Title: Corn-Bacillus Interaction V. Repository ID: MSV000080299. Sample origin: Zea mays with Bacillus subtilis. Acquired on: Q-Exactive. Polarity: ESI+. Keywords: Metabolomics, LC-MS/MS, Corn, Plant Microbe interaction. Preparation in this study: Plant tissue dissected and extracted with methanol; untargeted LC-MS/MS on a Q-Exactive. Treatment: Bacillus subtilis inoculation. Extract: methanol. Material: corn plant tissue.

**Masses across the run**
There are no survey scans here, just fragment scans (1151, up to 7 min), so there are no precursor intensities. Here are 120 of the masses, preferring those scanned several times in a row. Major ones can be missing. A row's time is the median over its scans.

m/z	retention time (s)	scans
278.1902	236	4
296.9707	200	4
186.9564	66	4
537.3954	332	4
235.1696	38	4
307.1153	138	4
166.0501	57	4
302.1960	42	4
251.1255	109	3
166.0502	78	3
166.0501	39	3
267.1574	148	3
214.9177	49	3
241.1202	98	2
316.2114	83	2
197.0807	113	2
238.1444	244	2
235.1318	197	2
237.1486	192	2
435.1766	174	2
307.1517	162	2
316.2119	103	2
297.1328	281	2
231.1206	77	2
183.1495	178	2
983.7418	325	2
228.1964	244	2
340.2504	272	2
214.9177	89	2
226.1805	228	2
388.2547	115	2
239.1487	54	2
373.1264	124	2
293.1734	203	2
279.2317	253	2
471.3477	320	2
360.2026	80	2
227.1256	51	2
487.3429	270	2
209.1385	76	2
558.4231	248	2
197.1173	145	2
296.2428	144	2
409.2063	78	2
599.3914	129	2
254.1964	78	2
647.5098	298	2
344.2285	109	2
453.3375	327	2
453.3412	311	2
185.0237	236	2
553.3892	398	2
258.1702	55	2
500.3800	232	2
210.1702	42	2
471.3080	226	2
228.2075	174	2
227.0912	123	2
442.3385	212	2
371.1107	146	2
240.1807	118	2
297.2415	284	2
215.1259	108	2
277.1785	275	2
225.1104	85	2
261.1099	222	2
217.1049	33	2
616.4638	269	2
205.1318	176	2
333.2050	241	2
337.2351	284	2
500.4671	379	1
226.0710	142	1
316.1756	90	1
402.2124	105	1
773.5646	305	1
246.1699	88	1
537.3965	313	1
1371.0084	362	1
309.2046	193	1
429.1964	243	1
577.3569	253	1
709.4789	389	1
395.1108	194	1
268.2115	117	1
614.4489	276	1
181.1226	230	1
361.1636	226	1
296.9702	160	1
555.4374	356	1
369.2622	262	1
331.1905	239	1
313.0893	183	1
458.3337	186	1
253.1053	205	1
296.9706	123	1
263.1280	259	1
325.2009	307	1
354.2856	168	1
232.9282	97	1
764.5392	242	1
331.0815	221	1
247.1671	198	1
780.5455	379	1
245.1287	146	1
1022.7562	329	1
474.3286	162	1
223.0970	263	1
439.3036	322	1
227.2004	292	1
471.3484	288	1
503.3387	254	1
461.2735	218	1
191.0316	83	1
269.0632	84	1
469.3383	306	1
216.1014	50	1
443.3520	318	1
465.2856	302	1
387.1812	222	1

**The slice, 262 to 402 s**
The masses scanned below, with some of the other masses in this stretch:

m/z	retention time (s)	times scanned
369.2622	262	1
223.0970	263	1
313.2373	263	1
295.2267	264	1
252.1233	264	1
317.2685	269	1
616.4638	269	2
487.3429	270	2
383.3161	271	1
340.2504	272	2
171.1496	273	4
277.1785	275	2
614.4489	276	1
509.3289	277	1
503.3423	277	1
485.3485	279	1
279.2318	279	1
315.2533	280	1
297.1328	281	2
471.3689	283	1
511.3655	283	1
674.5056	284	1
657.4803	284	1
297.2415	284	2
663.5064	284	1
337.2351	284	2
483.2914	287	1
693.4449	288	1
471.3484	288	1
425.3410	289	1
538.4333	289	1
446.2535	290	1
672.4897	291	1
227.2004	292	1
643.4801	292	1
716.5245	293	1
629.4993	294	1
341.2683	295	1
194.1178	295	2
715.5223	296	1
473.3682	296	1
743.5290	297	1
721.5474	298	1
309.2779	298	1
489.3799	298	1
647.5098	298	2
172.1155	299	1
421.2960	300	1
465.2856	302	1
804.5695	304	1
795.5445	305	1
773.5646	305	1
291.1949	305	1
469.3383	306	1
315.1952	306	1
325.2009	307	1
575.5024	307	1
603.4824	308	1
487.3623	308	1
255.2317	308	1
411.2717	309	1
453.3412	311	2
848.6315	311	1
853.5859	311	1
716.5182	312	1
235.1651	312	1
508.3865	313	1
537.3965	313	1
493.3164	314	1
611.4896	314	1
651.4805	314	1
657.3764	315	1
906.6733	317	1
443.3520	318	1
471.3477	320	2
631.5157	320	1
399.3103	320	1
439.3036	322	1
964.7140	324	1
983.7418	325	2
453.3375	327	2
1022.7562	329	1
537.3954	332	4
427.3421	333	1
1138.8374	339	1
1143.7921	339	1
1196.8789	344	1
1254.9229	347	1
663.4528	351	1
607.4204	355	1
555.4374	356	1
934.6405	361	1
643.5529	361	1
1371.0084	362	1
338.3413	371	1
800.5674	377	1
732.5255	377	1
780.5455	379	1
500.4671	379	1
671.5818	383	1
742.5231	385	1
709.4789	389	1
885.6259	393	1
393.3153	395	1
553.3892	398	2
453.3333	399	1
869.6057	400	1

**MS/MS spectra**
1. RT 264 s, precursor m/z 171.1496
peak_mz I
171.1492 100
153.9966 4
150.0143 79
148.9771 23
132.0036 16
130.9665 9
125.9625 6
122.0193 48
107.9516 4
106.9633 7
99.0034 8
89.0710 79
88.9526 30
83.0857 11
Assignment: Tentative composition C9H19N2O+. The call may need more than this one scan. Some main peaks are unassigned, so the spectrum may be mixed.

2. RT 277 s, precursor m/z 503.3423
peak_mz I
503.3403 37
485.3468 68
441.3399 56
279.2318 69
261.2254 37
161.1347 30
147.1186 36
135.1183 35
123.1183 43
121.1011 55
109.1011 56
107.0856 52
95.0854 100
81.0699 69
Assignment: Fragments with one fitting formula: 121.1011 C9H13+, 109.1011 C8H13+, 107.0856 C8H11+, 95.0854 C7H11+, 81.0699 C6H9+.

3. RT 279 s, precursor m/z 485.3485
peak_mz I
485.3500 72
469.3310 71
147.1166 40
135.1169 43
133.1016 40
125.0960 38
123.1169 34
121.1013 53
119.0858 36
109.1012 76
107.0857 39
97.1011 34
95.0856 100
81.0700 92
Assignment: Fragments with one fitting formula: 147.1166 C11H15+, 135.1169 C10H15+, 133.1016 C10H13+, 123.1169 C9H15+, 121.1013 C9H13+, 119.0858 C9H11+, 109.1012 C8H13+, 107.0857 C8H11+, 97.1011 C7H13+, 95.0856 C7H11+, 81.0700 C6H9+.

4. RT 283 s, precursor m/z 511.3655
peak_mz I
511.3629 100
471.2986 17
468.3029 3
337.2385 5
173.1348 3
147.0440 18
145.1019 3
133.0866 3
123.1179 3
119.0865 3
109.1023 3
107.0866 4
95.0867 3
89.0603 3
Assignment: Fragments with one fitting formula: 145.1019 C11H13+, 133.0866 C6H13O3+, 119.0865 C9H11+, 107.0866 C8H11+, 89.0603 C4H9O2+. Commonly read as 133.0866 (polyethylene glycol unit), 89.0603 (polyethylene glycol unit), though other structures fit.

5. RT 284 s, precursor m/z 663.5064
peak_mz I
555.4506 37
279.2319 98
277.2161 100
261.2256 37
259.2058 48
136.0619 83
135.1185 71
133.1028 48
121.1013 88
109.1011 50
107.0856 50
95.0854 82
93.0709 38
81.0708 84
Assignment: Fragments with one fitting formula: 121.1013 C9H13+, 109.1011 C8H13+, 107.0856 C8H11+, 95.0854 C7H11+, 93.0709 C7H9+, 81.0708 C6H9+.

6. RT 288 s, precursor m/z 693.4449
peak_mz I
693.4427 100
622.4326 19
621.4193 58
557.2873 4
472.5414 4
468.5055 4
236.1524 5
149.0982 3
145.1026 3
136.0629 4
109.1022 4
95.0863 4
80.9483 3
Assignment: Tentative composition C33H66NaO13+. This ion alone may not settle the call. Estimated probability 0.66.
Peak assignments: 693.4427 precursor; 95.0863 C7H11+

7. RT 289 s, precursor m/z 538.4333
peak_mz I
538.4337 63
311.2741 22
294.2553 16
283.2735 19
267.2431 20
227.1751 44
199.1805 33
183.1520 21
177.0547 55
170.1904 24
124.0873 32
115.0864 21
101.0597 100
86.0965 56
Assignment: Fragments with one fitting formula: 170.1904 C11H24N+, 115.0864 C5H11N2O+, 86.0965 C5H12N+. Commonly read as 86.0965 (leucine or isoleucine immonium), though other structures fit.

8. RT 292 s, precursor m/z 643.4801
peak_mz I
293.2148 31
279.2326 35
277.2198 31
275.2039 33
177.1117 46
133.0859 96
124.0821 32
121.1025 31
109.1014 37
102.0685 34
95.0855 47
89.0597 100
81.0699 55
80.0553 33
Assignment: Fragments with one fitting formula: 109.1014 C8H13+, 95.0855 C7H11+, 89.0597 C4H9O2+, 81.0699 C6H9+. Commonly read as 89.0597 (polyethylene glycol unit), though other structures fit.

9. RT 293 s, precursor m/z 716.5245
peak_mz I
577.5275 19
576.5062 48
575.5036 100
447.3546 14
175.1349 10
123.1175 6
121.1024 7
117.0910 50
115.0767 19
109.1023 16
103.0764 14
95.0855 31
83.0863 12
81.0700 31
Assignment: Composition C36H75O13+; not identified further. The selected precursor is its M+1 isotope peak.

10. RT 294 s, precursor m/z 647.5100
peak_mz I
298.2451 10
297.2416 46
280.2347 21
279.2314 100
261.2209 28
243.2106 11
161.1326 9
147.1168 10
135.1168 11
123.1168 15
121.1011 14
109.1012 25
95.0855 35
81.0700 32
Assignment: Tentative composition C36H71O9+. This ion alone may not settle the call. Estimated probability 0.83.
Peak assignments: 297.2416 C18H33O3+; 279.2314 C18H31O2+; 261.2209 C18H29O+; 243.2106 C18H27+; 161.1326 C12H17+; 147.1168 C11H15+; 135.1168 C10H15+; 123.1168 C9H15+; 121.1011 C9H13+; 109.1012 C8H13+; 95.0855 C7H11+; 81.0700 C6H9+

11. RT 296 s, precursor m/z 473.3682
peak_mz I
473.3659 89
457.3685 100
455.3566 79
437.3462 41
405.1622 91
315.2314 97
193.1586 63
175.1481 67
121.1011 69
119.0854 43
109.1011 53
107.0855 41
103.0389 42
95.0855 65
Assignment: Neutral losses: H2O to 455.3566, 2 H2O to 437.3462. Fragments with one fitting formula: 121.1011 C9H13+, 119.0854 C9H11+, 109.1011 C8H13+, 107.0855 C8H11+, 103.0389 C4H7O3+, 95.0855 C7H11+.

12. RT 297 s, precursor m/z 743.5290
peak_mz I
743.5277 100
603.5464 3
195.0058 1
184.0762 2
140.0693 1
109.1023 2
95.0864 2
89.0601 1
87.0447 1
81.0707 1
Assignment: Fragments with one fitting formula: 95.0864 C7H11+, 89.0601 C4H9O2+, 87.0447 C4H7O2+, 81.0707 C6H9+. Commonly read as 89.0601 (polyethylene glycol unit), though other structures fit.

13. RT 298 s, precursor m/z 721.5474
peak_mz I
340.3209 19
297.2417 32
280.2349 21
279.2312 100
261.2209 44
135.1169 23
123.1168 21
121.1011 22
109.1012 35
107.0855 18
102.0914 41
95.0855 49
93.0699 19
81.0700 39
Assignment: Fragments with one fitting formula: 135.1169 C10H15+, 123.1168 C9H15+, 121.1011 C9H13+, 109.1012 C8H13+, 107.0855 C8H11+, 95.0855 C7H11+, 93.0699 C7H9+, 81.0700 C6H9+. Ranked ion formulas (unconfirmed): C38H78N2O8P+, score 0.15.

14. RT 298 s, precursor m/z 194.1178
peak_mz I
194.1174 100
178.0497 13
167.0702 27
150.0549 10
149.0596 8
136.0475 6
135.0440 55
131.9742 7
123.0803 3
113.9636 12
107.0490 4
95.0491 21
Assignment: Ion C11H16NO2+, likely [M+H]+ of C11H15NO2; structure open. Estimated probability 0.74.
Peak assignments: 194.1174 precursor; 150.0549 C8H8NO2+ (loss of C3H8); 149.0596 C9H9O2+ (loss of C2H7N); 135.0440 C8H7O2+ (loss of C3H9N); 123.0803 C8H11O+ (loss of C3H5NO); 107.0490 C7H7O+ (loss of C4H9NO); 95.0491 C6H7O+ (loss of C5H9NO)

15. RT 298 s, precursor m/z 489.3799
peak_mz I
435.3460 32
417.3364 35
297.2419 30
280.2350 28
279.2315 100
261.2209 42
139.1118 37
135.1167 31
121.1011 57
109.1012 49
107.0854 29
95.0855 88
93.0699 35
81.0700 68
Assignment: Neutral losses: 3 H2O to 435.3460. Fragments with one fitting formula: 135.1167 C10H15+, 121.1011 C9H13+, 109.1012 C8H13+, 107.0854 C8H11+, 95.0855 C7H11+, 93.0699 C7H9+, 81.0700 C6H9+. Ranked ion formulas (unconfirmed): C27H53O7+, score 0.36.

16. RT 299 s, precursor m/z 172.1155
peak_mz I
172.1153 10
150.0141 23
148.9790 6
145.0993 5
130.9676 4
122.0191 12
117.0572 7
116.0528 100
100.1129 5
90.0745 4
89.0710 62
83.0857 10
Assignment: Tentative composition C9H18NS+. Estimated probability 0.65.
Peak assignments: 172.1153 precursor; 116.0528 C5H10NS+ (loss of C4H8); 100.1129 C6H14N+ (loss of C3H4S); 83.0857 C6H11+ (loss of C3H7NS)

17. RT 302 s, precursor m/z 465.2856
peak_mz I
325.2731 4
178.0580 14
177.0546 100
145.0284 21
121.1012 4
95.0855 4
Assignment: Ion C26H41O7+, likely [M+H]+ of C26H40O7; structure open. Estimated probability 0.79.
Peak assignments: 325.2731 C20H37O3+ (loss of C6H4O4); 177.0546 C10H9O3+; 145.0284 C9H5O2+; 121.1012 C9H13+; 95.0855 C7H11+

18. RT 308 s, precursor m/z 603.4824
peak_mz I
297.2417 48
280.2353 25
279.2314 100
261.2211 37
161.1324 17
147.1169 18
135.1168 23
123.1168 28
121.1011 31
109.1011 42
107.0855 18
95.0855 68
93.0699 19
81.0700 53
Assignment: Ion C34H67O8+, likely [M+H]+ of C34H66O8; structure open. Estimated probability 0.87. Likely class: Fatty Acyls.
Peak assignments: 297.2417 C18H33O3+; 279.2314 C18H31O2+; 261.2211 C18H29O+; 161.1324 C12H17+; 147.1169 C11H15+; 135.1168 C10H15+; 123.1168 C9H15+; 121.1011 C9H13+; 109.1011 C8H13+; 107.0855 C8H11+; 95.0855 C7H11+; 93.0699 C7H9+; 81.0700 C6H9+

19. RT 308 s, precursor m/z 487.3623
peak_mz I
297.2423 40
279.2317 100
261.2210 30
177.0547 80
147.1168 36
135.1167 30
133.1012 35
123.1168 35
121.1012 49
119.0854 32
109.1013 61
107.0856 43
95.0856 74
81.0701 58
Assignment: Fragments with one fitting formula: 147.1168 C11H15+, 135.1167 C10H15+, 133.1012 C10H13+, 123.1168 C9H15+, 121.1012 C9H13+, 119.0854 C9H11+, 109.1013 C8H13+, 107.0856 C8H11+, 95.0856 C7H11+, 81.0701 C6H9+.

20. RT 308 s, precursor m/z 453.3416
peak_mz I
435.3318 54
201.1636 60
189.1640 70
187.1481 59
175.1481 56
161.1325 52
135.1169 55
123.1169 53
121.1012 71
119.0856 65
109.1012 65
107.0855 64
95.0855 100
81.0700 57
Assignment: Neutral losses: H2O to 435.3318. Ranked ion formulas (unconfirmed): C23H49O8+, score 0.71; C27H49O3S+, score 0.17. The first would be C23H48O8 as [M+H]+. Assuming C23H49O8+: assigned product ions: 435.3318 C23H47O7+, 201.1636 C15H21+, 189.1640 C14H21+, 187.1481 C14H19+, 175.1481 C13H19+, 161.1325 C12H17+, 135.1169 C10H15+, 123.1169 C9H15+, 121.1012 C9H13+, 119.0856 C9H11+, 109.1012 C8H13+, 107.0855 C8H11+, 95.0855 C7H11+, 81.0700 C6H9+.

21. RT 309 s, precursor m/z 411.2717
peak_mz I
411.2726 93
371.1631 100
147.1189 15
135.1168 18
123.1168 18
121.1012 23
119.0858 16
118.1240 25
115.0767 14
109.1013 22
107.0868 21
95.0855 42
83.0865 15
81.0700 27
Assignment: Fragments with one fitting formula: 135.1168 C10H15+, 123.1168 C9H15+, 121.1012 C9H13+, 119.0858 C9H11+, 109.1013 C8H13+, 95.0855 C7H11+, 83.0865 C6H11+, 81.0700 C6H9+.

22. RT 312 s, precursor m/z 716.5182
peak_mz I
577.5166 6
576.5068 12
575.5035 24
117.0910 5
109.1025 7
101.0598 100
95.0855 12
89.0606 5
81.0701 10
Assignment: Composition C39H75NO8P+; not identified further. This scan alone may not settle the call. Estimated probability 0.92.
Peak assignments: 577.5166 C37H69O4+ (loss of C2H6NO4P); 575.5035 C37H67O4+ (loss of C2H8NO4P); 117.0910 C6H13O2+; 101.0598 C5H9O2+; 95.0855 C7H11+; 81.0701 C6H9+

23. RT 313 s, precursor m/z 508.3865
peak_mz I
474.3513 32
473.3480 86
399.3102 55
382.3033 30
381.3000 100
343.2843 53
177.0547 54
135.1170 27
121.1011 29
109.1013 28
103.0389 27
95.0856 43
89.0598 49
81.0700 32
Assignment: Neutral losses: H2O + NH3 to 473.3480. Fragments with one fitting formula: 135.1170 C10H15+, 121.1011 C9H13+, 109.1013 C8H13+, 103.0389 C4H7O3+, 95.0856 C7H11+, 89.0598 C4H9O2+, 81.0700 C6H9+. Commonly read as 89.0598 (polyethylene glycol unit), though other structures fit. Ranked ion formulas (unconfirmed): C26H54NO8+, score 0.11.

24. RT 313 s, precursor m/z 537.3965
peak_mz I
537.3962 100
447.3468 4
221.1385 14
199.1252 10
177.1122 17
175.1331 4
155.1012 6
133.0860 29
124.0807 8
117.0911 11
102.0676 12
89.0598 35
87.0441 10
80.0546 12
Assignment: Tentative composition C35H53O4+. This scan alone may not settle the call. Estimated probability 0.71.
Peak assignments: 537.3962 precursor; 447.3468 C28H47O4+ (loss of C7H6); 175.1331 C9H19O3+; 117.0911 C6H13O2+; 87.0441 C4H7O2+

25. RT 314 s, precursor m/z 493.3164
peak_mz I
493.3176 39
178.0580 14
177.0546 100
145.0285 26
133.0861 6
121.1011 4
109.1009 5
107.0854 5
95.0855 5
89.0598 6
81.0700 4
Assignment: Fragments with one fitting formula: 95.0855 C7H11+, 89.0598 C4H9O2+. Ranked ion formulas (unconfirmed): C28H45O7+, score 0.49.

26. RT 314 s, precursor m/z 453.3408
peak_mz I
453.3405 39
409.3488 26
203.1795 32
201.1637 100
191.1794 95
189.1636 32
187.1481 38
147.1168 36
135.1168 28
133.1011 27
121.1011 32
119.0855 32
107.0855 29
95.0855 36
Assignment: Neutral losses: CO2 to 409.3488. Ranked ion formulas (unconfirmed): C23H49O8+, score 0.63; C27H49O3S+, score 0.30. The first would be C23H48O8 as [M+H]+. Assuming C23H49O8+: assigned product ions: 203.1795 C15H23+, 201.1637 C15H21+, 191.1794 C14H23+, 189.1636 C14H21+, 187.1481 C14H19+, 147.1168 C11H15+, 135.1168 C10H15+, 133.1011 C10H13+, 121.1011 C9H13+, 119.0855 C9H11+, 107.0855 C8H11+, 95.0855 C7H11+.

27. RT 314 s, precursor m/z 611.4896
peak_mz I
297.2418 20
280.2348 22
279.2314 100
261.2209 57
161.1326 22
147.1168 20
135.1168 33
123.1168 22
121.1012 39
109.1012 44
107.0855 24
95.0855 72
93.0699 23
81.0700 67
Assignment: Ranked ion formulas (unconfirmed): C36H67O7+, score 0.56. The first would be C36H66O7 as [M+H]+. Assuming C36H67O7+: fragment formulas: 297.2418 C18H33O3+, 279.2314 C18H31O2+, 261.2209 C18H29O+, 161.1326 C12H17+, 147.1168 C11H15+, 135.1168 C10H15+, 123.1168 C9H15+, 121.1012 C9H13+, 109.1012 C8H13+, 107.0855 C8H11+, 95.0855 C7H11+, 93.0699 C7H9+, 81.0700 C6H9+.

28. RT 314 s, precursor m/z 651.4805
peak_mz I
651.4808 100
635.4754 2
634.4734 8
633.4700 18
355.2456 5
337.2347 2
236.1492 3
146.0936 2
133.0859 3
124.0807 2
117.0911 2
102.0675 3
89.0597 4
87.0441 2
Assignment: Neutral losses: H2O to 633.4700. Fragments with one fitting formula: 89.0597 C4H9O2+, 87.0441 C4H7O2+. Commonly read as 89.0597 (polyethylene glycol unit), though other structures fit. Ranked ion formulas (unconfirmed): C33H67N2O10+, score 0.26.

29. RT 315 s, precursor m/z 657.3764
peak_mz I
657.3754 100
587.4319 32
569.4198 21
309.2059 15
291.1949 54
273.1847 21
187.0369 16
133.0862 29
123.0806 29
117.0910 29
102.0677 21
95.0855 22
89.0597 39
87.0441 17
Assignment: Ion C39H54NaO7+, likely [M+Na]+ of C39H54O7; structure open. This scan alone may not settle the call. Estimated probability 0.87.
Peak assignments: 657.3754 precursor; 309.2059 C18H29O4+; 273.1847 C18H25O2+; 187.0369 C9H8NaO3+; 123.0806 C8H11O+; 117.0910 C6H13O2+; 95.0855 C7H11+; 87.0441 C4H7O2+

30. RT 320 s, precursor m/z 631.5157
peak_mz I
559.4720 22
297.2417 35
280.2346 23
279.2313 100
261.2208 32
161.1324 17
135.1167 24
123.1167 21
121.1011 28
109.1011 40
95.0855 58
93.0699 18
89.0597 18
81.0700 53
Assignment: Fragments with one fitting formula: 161.1324 C12H17+, 135.1167 C10H15+, 123.1167 C9H15+, 121.1011 C9H13+, 109.1011 C8H13+, 95.0855 C7H11+, 93.0699 C7H9+, 89.0597 C4H9O2+, 81.0700 C6H9+. Commonly read as 89.0597 (polyethylene glycol unit), though other structures fit. Ranked ion formulas (unconfirmed): C36H71O8+, score 0.44.

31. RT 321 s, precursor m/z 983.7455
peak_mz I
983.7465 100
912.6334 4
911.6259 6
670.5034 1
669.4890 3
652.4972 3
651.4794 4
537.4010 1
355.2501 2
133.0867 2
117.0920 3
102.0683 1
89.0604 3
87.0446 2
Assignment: Fragments with one fitting formula: 133.0867 C6H13O3+, 117.0920 C6H13O2+, 89.0604 C4H9O2+, 87.0446 C4H7O2+. Commonly read as 133.0867 (polyethylene glycol unit), 89.0604 (polyethylene glycol unit), though other structures fit.

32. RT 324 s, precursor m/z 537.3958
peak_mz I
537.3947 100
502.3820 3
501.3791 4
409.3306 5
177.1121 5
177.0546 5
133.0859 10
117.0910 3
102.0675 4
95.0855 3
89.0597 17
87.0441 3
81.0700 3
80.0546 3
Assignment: Tentative composition C30H58NaO4S+. This scan alone may not settle the call. Estimated probability 0.74.
Peak assignments: 537.3947 precursor; 117.0910 C6H13O2+; 95.0855 C7H11+; 87.0441 C4H7O2+; 81.0700 C6H9+

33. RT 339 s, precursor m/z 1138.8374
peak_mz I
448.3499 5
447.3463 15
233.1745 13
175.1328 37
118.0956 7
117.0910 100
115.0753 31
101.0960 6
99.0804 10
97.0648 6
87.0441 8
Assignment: Tentatively CC(O)COC(C)COC(C)COC(C)COC(C)COC(C)COC(C)COC(C)COC(C)COC(C)COC(C)COC(C)COC(C)COC(C)COC(C)COC(C)COC(C)COC(C)COC(C)CO (C57H116O20, [M+NH4]+). Estimated probability 0.62.
Candidates for C57H116O20 [M+NH4]+, with the chance of each: CC(O)COC(C)COC(C)COC(C)COC(C)COC(C)COC(C)COC(C)COC(C)COC(C)COC(C)COC(C)COC(C)COC(C)COC(C)COC(C)COC(C)COC(C)COC(C)CO 0.62; other 0.38
Peak assignments: 447.3463 C28H47O4+; 233.1745 C12H25O4+; 175.1328 C9H19O3+; 117.0910 C6H13O2+; 115.0753 C6H11O2+; 101.0960 C6H13O+; 99.0804 C6H11O+; 97.0648 C6H9O+; 87.0441 C4H7O2+

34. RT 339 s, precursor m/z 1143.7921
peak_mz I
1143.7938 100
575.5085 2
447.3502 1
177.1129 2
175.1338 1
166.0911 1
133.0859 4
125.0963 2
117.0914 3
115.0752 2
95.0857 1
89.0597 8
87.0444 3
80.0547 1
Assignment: Comes out with scan 33, and together they fit one molecule, C57H116O20, as [M+NH4]+ there and [M+Na]+ here. Tentatively CC(O)COC(C)COC(C)COC(C)COC(C)COC(C)COC(C)COC(C)COC(C)COC(C)COC(C)COC(C)COC(C)COC(C)COC(C)COC(C)COC(C)COC(C)COC(C)CO (C57H116O20, [M+Na]+). This ion alone may not settle the call. Estimated probability 0.57.
Peak assignments: 1143.7938 precursor; 177.1129 C8H17O4+; 175.1338 C9H19O3+; 133.0859 C6H13O3+; 125.0963 C8H13O+; 117.0914 C6H13O2+; 115.0752 C6H11O2+; 95.0857 C7H11+; 89.0597 C4H9O2+; 87.0444 C4H7O2+

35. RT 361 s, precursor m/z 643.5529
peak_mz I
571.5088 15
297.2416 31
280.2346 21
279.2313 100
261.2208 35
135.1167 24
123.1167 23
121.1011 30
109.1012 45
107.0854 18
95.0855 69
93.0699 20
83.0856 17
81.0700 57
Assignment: Fragments with one fitting formula: 135.1167 C10H15+, 123.1167 C9H15+, 121.1011 C9H13+, 109.1012 C8H13+, 107.0854 C8H11+, 95.0855 C7H11+, 93.0699 C7H9+, 83.0856 C6H11+, 81.0700 C6H9+.

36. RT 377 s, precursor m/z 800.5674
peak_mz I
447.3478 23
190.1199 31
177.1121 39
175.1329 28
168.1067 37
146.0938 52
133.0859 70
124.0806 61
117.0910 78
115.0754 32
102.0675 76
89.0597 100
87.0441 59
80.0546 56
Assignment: Fragments with one fitting formula: 89.0597 C4H9O2+, 87.0441 C4H7O2+. Commonly read as 89.0597 (polyethylene glycol unit), though other structures fit.

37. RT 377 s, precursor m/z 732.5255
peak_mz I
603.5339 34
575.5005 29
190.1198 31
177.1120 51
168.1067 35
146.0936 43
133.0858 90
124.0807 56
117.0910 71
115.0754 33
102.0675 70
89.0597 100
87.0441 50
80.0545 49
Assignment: Fragments with one fitting formula: 89.0597 C4H9O2+, 87.0441 C4H7O2+. Commonly read as 89.0597 (polyethylene glycol unit), though other structures fit.

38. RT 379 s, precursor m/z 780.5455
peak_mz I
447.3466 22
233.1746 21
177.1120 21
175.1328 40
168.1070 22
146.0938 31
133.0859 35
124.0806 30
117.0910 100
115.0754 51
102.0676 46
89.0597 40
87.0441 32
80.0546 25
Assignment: Fragments with one fitting formula: 89.0597 C4H9O2+, 87.0441 C4H7O2+. Commonly read as 89.0597 (polyethylene glycol unit), though other structures fit.

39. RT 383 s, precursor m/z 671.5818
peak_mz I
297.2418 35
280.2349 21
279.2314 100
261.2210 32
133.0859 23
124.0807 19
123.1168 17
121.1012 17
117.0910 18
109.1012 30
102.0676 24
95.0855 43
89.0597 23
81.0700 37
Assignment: Fragments with one fitting formula: 123.1168 C9H15+, 121.1012 C9H13+, 109.1012 C8H13+, 95.0855 C7H11+, 89.0597 C4H9O2+, 81.0700 C6H9+. Commonly read as 89.0597 (polyethylene glycol unit), though other structures fit.

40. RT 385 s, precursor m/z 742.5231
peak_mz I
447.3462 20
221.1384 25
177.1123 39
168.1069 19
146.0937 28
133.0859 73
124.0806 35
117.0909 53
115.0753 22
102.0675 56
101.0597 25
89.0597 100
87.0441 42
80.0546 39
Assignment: Fragments with one fitting formula: 89.0597 C4H9O2+, 87.0441 C4H7O2+. Commonly read as 89.0597 (polyethylene glycol unit), though other structures fit.

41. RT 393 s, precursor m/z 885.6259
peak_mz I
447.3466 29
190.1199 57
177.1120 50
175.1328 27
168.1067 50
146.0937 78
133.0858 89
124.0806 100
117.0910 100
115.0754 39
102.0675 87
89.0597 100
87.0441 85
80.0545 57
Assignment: Fragments with one fitting formula: 89.0597 C4H9O2+, 87.0441 C4H7O2+. Commonly read as 89.0597 (polyethylene glycol unit), though other structures fit.

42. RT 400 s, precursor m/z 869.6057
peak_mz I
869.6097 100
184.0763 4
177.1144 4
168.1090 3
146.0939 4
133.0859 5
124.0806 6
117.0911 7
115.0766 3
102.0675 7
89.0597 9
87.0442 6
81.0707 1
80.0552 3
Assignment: Fragments with one fitting formula: 89.0597 C4H9O2+, 87.0442 C4H7O2+, 81.0707 C6H9+. Commonly read as 89.0597 (polyethylene glycol unit), though other structures fit.

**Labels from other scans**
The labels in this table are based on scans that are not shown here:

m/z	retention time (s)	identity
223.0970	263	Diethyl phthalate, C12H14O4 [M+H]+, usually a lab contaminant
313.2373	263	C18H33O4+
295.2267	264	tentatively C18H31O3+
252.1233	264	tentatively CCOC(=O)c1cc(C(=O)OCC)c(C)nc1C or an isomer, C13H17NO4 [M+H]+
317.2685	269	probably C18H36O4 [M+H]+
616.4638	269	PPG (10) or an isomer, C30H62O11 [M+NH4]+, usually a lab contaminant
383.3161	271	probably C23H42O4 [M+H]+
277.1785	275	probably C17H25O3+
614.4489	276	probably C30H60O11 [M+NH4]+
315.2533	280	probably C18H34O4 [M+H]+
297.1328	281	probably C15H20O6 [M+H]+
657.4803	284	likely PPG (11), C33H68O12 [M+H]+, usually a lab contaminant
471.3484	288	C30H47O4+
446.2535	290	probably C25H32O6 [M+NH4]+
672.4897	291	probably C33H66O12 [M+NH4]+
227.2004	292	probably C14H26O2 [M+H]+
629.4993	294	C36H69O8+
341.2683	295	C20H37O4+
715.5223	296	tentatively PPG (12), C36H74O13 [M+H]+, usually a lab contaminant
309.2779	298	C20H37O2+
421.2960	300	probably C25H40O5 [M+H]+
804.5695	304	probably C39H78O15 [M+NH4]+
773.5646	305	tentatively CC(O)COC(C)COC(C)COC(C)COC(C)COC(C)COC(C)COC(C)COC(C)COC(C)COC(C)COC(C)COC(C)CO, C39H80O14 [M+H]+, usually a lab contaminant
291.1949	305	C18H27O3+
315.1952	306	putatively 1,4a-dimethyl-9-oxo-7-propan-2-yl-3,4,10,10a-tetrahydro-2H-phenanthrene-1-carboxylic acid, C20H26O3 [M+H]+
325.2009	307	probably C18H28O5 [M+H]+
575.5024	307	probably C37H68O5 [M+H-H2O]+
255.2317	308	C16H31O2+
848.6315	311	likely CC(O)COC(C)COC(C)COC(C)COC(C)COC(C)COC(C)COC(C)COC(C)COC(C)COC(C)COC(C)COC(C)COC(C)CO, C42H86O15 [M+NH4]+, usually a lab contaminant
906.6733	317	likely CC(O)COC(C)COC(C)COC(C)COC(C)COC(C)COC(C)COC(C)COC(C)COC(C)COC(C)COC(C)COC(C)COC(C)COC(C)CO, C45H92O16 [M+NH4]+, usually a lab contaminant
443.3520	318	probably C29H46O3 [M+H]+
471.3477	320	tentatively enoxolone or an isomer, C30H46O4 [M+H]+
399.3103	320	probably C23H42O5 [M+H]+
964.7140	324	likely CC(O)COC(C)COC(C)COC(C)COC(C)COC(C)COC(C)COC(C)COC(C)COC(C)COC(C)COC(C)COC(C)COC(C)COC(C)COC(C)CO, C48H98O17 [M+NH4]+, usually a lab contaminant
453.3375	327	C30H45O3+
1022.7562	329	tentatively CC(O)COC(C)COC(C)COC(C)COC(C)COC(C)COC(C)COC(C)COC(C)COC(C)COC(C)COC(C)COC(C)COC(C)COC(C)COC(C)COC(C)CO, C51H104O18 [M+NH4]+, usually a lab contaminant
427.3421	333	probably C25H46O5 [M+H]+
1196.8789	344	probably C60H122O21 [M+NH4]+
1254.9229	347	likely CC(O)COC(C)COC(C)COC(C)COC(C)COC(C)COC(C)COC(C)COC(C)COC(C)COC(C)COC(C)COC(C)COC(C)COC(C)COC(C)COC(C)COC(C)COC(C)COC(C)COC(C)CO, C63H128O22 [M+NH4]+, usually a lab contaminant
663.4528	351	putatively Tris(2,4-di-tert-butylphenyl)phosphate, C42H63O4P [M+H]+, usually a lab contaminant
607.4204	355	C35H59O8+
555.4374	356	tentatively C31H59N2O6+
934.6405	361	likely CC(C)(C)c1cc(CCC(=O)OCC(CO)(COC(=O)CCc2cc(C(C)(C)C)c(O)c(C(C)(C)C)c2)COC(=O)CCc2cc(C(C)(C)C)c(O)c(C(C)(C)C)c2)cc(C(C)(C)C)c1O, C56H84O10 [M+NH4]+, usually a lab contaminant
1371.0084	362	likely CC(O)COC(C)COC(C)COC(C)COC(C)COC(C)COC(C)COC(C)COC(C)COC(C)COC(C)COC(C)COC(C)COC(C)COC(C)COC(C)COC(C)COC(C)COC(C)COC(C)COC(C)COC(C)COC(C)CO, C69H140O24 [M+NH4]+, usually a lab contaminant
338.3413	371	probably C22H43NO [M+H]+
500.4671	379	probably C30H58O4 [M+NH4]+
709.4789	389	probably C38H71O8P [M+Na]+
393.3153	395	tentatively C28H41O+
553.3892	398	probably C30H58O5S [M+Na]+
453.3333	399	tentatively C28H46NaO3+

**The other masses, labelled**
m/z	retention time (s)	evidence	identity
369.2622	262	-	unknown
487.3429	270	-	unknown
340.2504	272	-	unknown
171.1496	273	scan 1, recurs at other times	tentatively C9H19N2O+ (the spectrum may be mixed) (perhaps background, or a peak's tail)
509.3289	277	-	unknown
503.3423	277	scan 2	unknown
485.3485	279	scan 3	unknown
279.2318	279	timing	probably [M+H-2H2O]+ of the molecule that gives 315.2533 (C18H34O4)
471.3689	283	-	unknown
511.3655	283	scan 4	unknown
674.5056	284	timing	probably [M+NH4]+ of the molecule that gives 657.4803 (likely PPG (11)), usually a lab contaminant
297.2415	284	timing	probably [M+H-H2O]+ of the molecule that gives 315.2533 (C18H34O4)
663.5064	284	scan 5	unknown
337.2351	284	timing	probably [M+Na]+ of the molecule that gives 315.2533 (C18H34O4)
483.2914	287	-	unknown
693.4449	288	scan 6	tentatively C33H66NaO13+
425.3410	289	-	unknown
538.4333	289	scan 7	unknown
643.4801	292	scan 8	unknown
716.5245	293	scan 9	perhaps an isotope peak of C36H75O13+
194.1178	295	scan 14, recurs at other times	probably C11H15NO2 [M+H]+ (perhaps background, or a peak's tail)
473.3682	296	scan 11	unknown
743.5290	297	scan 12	unknown
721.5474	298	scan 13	unknown
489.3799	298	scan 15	unknown
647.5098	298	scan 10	tentatively C36H71O9+
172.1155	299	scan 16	tentatively C9H18NS+
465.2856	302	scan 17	probably C26H40O7 [M+H]+
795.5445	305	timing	probably [M+Na]+ of the molecule that gives 773.5646 (C39H80O14), usually a lab contaminant
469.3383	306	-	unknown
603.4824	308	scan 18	probably C34H66O8 [M+H]+
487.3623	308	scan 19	unknown
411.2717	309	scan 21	unknown
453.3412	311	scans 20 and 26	unknown
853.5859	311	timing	probably [M+Na]+ of the molecule that gives 848.6315 (C42H86O15), usually a lab contaminant
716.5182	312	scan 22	probably C39H75NO8P+
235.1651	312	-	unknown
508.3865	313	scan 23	unknown
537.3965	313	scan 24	tentatively C35H53O4+
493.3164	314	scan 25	unknown
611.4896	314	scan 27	unknown
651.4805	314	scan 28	unknown
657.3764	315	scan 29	probably C39H54O7 [M+Na]+
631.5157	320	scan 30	unknown
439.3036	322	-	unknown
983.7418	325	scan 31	unknown
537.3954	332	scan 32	tentatively C30H58NaO4S+
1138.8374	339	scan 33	tentatively CC(O)COC(C)COC(C)COC(C)COC(C)COC(C)COC(C)COC(C)COC(C)COC(C)COC(C)COC(C)COC(C)COC(C)COC(C)COC(C)COC(C)COC(C)COC(C)CO, C57H116O20 [M+NH4]+, usually a lab contaminant
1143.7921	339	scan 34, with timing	probably [M+Na]+ of the molecule that gives 1138.8374 (C57H116O20), usually a lab contaminant
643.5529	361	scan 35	unknown
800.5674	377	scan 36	unknown
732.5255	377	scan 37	unknown
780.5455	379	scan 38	unknown
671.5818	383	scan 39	unknown
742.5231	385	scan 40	unknown
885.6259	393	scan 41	unknown
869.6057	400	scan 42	unknown

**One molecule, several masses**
- At 280 s, 4 masses probably come from one molecule, C18H34O4: 315.2533 [M+H]+, 337.2351 [M+Na]+, 297.2415 [M+H-H2O]+ and 279.2318 [M+H-2H2O]+.
- At 284 s, 2 masses probably come from one molecule, likely PPG (11) (C33H68O12), usually a lab contaminant: 657.4803 [M+H]+ and 674.5056 [M+NH4]+.
- At 305 s, 2 masses probably come from one molecule, tentatively CC(O)COC(C)COC(C)COC(C)COC(C)COC(C)COC(C)COC(C)COC(C)COC(C)COC(C)COC(C)COC(C)CO (C39H80O14), usually a lab contaminant: 773.5646 [M+H]+ and 795.5445 [M+Na]+.
- At 311 s, 2 masses probably come from one molecule, likely CC(O)COC(C)COC(C)COC(C)COC(C)COC(C)COC(C)COC(C)COC(C)COC(C)COC(C)COC(C)COC(C)COC(C)CO (C42H86O15), usually a lab contaminant: 848.6315 [M+NH4]+ and 853.5859 [M+Na]+.
- At 339 s, 2 masses probably come from one molecule, tentatively CC(O)COC(C)COC(C)COC(C)COC(C)COC(C)COC(C)COC(C)COC(C)COC(C)COC(C)COC(C)COC(C)COC(C)COC(C)COC(C)COC(C)COC(C)COC(C)CO (C57H116O20), usually a lab contaminant: 1138.8374 [M+NH4]+ and 1143.7921 [M+Na]+.